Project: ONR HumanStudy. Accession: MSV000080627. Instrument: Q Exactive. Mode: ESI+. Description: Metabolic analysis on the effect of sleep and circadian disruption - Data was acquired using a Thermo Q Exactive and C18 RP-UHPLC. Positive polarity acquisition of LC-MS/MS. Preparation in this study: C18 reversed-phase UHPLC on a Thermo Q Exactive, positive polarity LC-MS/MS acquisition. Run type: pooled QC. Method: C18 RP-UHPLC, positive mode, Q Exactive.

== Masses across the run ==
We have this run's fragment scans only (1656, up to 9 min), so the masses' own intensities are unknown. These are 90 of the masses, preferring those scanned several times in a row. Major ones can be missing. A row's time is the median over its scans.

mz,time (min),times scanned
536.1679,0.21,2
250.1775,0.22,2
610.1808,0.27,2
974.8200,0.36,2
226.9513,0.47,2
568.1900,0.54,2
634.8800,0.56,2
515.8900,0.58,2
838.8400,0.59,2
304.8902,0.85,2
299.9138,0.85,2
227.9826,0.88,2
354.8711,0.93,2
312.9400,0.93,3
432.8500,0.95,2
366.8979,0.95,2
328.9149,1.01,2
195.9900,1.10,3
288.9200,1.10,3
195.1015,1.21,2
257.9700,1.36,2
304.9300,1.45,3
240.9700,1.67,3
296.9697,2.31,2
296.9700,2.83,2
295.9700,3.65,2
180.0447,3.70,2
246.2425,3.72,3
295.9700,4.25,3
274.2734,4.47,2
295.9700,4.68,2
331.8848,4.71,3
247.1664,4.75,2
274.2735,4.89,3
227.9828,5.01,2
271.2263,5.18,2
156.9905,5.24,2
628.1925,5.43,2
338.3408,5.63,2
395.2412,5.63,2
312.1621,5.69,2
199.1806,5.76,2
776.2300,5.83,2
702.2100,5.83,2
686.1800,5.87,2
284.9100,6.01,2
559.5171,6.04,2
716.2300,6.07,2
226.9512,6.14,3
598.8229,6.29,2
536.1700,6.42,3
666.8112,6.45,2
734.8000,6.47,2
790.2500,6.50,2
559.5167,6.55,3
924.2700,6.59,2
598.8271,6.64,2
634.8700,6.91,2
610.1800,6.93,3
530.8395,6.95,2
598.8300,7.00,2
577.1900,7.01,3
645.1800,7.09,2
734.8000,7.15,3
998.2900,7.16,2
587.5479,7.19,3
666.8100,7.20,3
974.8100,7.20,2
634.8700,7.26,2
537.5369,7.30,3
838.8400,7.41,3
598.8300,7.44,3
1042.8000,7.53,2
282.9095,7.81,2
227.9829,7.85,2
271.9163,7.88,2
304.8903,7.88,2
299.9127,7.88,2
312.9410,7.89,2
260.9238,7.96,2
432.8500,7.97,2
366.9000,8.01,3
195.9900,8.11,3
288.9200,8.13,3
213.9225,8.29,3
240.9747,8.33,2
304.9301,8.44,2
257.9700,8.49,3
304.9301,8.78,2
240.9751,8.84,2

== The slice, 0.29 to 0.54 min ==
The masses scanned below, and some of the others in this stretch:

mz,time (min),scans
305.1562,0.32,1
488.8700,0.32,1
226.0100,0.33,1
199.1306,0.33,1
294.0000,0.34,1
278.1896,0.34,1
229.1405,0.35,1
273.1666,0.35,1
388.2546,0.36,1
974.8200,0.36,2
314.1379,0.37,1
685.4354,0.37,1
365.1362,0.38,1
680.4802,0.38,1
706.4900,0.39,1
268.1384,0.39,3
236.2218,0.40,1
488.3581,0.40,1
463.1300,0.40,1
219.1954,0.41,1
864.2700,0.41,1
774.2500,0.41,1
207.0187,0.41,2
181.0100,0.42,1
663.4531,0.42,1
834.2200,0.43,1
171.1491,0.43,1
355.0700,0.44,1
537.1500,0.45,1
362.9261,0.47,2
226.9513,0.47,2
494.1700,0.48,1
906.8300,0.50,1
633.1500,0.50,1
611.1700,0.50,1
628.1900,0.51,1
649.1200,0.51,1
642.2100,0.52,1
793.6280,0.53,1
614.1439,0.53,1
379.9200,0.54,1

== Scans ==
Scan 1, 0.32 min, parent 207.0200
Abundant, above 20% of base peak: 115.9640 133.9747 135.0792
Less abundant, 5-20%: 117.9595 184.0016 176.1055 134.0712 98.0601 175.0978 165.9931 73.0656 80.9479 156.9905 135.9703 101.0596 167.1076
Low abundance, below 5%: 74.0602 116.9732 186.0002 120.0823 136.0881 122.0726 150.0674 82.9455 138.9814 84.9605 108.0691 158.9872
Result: Reads as inorganic or metal-containing ion. A better scan would help confirm this. Confidence 0.67.

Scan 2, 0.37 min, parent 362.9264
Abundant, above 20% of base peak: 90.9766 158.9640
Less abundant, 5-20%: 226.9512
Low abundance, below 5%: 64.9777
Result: Reads as salt cluster ion. Confidence 0.97.

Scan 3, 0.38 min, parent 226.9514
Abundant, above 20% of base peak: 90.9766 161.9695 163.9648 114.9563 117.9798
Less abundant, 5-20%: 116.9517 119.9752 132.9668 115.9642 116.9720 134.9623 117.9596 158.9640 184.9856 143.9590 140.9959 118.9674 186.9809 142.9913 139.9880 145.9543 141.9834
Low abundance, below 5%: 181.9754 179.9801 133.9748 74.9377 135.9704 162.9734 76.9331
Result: Reads as salt cluster ion. Confidence 0.80.

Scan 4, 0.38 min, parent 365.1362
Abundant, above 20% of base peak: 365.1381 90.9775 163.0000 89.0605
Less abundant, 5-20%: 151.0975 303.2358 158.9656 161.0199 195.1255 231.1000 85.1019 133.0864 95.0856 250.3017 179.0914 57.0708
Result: Formula: undetermined. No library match.

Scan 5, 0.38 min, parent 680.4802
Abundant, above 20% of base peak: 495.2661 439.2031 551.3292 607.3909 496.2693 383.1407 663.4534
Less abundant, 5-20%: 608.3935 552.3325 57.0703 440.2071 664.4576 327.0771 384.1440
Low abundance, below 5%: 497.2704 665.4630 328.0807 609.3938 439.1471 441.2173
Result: Likely Tris(2,4-di-tert-butylphenyl)phosphate, CC(C)(C)c1ccc(OP(=O)(Oc2ccc(C(C)(C)C)cc2C(C)(C)C)Oc2ccc(C(C)(C)C)cc2C(C)(C)C)c(C(C)(C)C)c1 (C42H63O4P, [M+NH4]+). Confidence 0.86. Class: Organic phosphoric acids and derivatives.
Fragment ions:
57.0703 = C4H9+ (*C(C)(C)C)
383.1407 = C22H24O4P+
439.2031 = C26H32O4P+
495.2661 = C30H40O4P+ loss of C12H27N
551.3292 = C34H48O4P+ loss of C8H19N
607.3909 = C38H56O4P+ loss of C4H11N
663.4534 = C42H64O4P+ loss of NH3
Chance of each structure for C42H63O4P [M+NH4]+:
0.86 Tris(2,4-di-tert-butylphenyl)phosphate, CC(C)(C)c1ccc(OP(=O)(Oc2ccc(C(C)(C)C)cc2C(C)(C)C)Oc2ccc(C(C)(C)C)cc2C(C)(C)C)c(C(C)(C)C)c1
0.14 not listed

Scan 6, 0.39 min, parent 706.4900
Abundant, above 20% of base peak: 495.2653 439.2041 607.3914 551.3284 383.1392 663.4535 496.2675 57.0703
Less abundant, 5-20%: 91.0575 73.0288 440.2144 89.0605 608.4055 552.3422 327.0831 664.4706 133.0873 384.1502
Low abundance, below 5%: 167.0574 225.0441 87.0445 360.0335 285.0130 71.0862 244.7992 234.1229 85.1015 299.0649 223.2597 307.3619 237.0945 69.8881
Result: Formula: undetermined. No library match.

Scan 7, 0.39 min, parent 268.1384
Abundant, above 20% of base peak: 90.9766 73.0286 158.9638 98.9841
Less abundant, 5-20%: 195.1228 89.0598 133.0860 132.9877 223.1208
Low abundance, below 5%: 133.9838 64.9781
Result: Formula: undetermined. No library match.

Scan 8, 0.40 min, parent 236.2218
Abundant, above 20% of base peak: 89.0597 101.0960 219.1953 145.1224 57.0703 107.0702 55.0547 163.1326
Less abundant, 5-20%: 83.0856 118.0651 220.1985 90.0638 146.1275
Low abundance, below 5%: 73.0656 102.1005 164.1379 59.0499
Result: Likely 1-[2-(2-butoxyethoxy)ethoxy]butane, CCCCOCCOCCOCCCC (C12H26O3, [M+NH4]+). Confidence 0.75. Class: Organooxygen compounds.
Fragment ions:
55.0547 = C4H7+
57.0703 = C4H9+ (*CCCC)
73.0656 = C4H9O+ (*OCCCC)
83.0856 = C6H11+
101.0960 = C6H13O+ (*CCOCCCC)
107.0702 = C4H11O3+ loss of C8H19N
163.1326 = C8H19O3+ (*OCCOCCOCCCC)
219.1953 = C12H27O3+ loss of NH3
Chance of each structure for C12H26O3 [M+NH4]+:
0.75 1-[2-(2-butoxyethoxy)ethoxy]butane, CCCCOCCOCCOCCCC
0.25 not listed

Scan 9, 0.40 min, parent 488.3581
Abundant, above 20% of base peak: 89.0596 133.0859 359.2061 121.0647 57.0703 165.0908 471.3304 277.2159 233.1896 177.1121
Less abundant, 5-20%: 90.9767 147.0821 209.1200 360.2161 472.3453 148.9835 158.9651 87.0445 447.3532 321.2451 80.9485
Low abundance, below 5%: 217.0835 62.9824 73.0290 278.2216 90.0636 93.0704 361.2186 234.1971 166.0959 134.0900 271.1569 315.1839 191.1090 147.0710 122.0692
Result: [M+NH4]+ of C26H46O7; a weak lead is CC(C)(C)CC(C)(C)c1ccc(OCCOCCOCCOCCOCCOCCO)cc1 or something close to it. Confidence 0.52. Class: Benzene and substituted derivatives.
Fragment ions:
57.0703 = C4H9+
87.0445 = C4H7O2+
121.0647 = C8H9O+
147.0821 = C10H11O+
165.0908 = C10H13O2+
217.0835 = C13H13O3+
233.1896 = C16H25O+
359.2061 = C18H31O7+ loss of C8H19N
471.3304 = C26H47O7+ loss of NH3
Chance of each structure for C26H46O7 [M+NH4]+:
0.45 CC(C)(C)CC(C)(C)c1ccc(OCCOCCOCCOCCOCCOCCO)cc1
0.55 not listed

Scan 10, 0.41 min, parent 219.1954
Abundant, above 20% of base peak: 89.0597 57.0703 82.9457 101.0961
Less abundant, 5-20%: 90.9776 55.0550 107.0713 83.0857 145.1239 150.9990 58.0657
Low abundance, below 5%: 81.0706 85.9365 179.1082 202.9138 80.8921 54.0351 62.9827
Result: Comes out with scan 8, and together they fit one molecule, C12H26O3, as [M+NH4]+ there and [M+H]+ here. [M+H]+ of C12H26O3; a weak lead is 1-[2-(2-butoxyethoxy)ethoxy]butane, CCCCOCCOCCOCCCC or something close to it. Confidence 0.51. Class: Organooxygen compounds.
Fragment ions:
55.0550 = C4H7+
57.0703 = C4H9+ loss of C8H18O3
81.0706 = C6H9+
83.0857 = C6H11+
101.0961 = C6H13O+ loss of C6H14O2
107.0713 = C4H11O3+ loss of C8H16
145.1239 = C8H17O2+ loss of C4H10O
Chance of each structure for C12H26O3 [M+H]+:
0.48 1-[2-(2-butoxyethoxy)ethoxy]butane, CCCCOCCOCCOCCCC
0.52 not listed

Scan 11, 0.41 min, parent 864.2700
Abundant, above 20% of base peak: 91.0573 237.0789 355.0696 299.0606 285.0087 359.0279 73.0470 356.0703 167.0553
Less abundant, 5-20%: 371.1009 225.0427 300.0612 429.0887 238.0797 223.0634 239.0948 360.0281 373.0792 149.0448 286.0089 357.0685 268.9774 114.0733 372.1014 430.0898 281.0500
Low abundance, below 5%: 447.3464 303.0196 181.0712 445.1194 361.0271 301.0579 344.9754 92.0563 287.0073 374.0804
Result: Reads as siloxane background ion. Confidence 0.95.

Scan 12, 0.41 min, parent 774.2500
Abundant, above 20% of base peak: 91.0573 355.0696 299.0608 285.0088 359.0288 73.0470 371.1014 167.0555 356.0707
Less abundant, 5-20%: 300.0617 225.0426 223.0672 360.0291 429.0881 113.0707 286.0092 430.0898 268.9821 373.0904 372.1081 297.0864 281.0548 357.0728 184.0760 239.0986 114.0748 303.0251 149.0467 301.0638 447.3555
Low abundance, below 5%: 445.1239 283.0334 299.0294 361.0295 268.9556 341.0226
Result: Reads as siloxane background ion. Confidence 0.95.

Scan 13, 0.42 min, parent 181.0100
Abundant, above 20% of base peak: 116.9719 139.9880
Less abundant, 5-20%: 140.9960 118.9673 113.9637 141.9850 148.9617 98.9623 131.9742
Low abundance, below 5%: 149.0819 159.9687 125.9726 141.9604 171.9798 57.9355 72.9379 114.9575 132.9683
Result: Reads as inorganic or metal-containing ion. Confidence 0.80.

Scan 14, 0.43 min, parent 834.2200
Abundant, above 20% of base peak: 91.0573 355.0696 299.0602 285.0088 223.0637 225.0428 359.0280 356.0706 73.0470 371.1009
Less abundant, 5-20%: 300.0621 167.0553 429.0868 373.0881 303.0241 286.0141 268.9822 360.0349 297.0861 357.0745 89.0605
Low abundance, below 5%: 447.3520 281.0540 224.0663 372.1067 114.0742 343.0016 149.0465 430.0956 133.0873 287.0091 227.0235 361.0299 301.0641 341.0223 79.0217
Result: Reads as siloxane background ion. Confidence 0.95.

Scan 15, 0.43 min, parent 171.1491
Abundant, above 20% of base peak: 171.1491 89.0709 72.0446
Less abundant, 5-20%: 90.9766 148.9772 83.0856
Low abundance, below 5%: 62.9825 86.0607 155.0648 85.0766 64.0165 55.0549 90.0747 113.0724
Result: Likely 3-Cyclohexyl-1,1-dimethylurea, CN(C)C(=O)NC1CCCCC1 (C9H18N2O, [M+H]+). Confidence 0.70.
Fragment ions:
72.0446 = C3H6NO+ loss of C6H13N
83.0856 = C6H11+ (*C1CCCCC1)
86.0607 = C4H8NO+ loss of C5H11N
89.0709 = C3H9N2O+ loss of C6H10
171.1491 = C9H19N2O+ (precursor)
Chance of each structure for C9H18N2O [M+H]+:
0.70 3-Cyclohexyl-1,1-dimethylurea, CN(C)C(=O)NC1CCCCC1
0.30 not listed

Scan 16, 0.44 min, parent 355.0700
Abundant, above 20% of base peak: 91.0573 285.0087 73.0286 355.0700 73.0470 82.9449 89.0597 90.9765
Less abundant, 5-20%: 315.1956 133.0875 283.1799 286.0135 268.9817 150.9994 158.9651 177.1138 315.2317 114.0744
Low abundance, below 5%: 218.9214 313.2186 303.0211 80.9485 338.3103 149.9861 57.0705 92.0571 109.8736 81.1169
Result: Formula: undetermined. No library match.

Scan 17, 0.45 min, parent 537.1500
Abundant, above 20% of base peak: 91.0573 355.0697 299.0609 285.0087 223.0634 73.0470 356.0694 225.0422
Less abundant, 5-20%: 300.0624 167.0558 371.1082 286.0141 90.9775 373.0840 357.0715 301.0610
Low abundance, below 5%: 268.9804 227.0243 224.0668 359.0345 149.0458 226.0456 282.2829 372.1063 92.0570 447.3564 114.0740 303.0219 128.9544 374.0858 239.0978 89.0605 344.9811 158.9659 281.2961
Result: Reads as siloxane background ion. Confidence 0.95.

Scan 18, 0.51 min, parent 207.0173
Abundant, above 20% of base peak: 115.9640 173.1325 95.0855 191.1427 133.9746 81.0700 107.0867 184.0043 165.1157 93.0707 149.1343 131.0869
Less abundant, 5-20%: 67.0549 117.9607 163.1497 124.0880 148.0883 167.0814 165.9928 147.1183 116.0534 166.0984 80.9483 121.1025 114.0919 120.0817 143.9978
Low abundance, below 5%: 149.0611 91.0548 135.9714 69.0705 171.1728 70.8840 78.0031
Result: Reads as inorganic or metal-containing ion. A better scan would help confirm this. Confidence 0.78.

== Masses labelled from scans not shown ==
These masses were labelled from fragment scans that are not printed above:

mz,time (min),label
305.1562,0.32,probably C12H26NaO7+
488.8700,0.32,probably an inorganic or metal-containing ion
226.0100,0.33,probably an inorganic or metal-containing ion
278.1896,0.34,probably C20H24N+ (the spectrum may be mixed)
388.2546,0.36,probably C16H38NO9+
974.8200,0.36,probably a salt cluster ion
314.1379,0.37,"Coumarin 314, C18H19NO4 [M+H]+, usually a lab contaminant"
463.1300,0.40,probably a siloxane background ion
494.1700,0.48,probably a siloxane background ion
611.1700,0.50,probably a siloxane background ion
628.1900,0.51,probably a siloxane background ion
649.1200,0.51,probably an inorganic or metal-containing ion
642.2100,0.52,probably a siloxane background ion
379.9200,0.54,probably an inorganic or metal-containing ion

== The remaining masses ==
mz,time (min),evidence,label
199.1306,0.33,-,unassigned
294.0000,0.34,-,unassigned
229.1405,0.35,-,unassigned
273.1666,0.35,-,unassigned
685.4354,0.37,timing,"probably [M+Na]+ of the molecule that gives 680.4802 (likely Tris(2,4-di-tert-butylphenyl)phosphate), usually a lab contaminant"
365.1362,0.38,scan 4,unassigned
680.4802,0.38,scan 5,"likely Tris(2,4-di-tert-butylphenyl)phosphate, C42H63O4P [M+NH4]+, usually a lab contaminant"
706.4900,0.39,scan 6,unassigned
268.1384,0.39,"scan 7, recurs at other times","unassigned (perhaps background, or a peak's tail)"
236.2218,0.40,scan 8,"likely 1-[2-(2-butoxyethoxy)ethoxy]butane, C12H26O3 [M+NH4]+, usually a lab contaminant"
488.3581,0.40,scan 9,"tentatively CC(C)(C)CC(C)(C)c1ccc(OCCOCCOCCOCCOCCOCCO)cc1 or an isomer, C26H46O7 [M+NH4]+, usually a lab contaminant"
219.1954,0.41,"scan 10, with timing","probably [M+H]+ of the molecule that gives 236.2218 (likely 1-[2-(2-butoxyethoxy)ethoxy]butane), usually a lab contaminant"
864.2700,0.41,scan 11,probably a siloxane background ion
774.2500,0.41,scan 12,probably a siloxane background ion
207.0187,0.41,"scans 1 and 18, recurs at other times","probably an inorganic or metal-containing ion (perhaps background, or a peak's tail)"
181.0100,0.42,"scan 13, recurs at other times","probably an inorganic or metal-containing ion (perhaps background, or a peak's tail)"
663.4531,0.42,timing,"probably [M+H]+ of the molecule that gives 680.4802 (likely Tris(2,4-di-tert-butylphenyl)phosphate), usually a lab contaminant"
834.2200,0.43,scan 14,probably a siloxane background ion
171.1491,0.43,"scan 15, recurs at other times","likely 3-Cyclohexyl-1,1-dimethylurea, C9H18N2O [M+H]+ (perhaps background, or a peak's tail)"
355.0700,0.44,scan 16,unassigned
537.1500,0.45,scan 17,probably a siloxane background ion
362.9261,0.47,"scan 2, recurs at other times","probably a salt cluster ion (perhaps background, or a peak's tail)"
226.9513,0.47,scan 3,probably a salt cluster ion
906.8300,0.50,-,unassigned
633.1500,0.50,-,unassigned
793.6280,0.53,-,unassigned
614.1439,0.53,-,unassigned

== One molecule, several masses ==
- At 0.38 min, 3 masses probably come from one molecule, likely Tris(2,4-di-tert-butylphenyl)phosphate (C42H63O4P), usually a lab contaminant: 680.4802 [M+NH4]+, 663.4531 [M+H]+ and 685.4354 [M+Na]+.
- At 0.40 min, 2 masses probably come from one molecule, likely 1-[2-(2-butoxyethoxy)ethoxy]butane (C12H26O3), usually a lab contaminant: 236.2218 [M+NH4]+ and 219.1954 [M+H]+.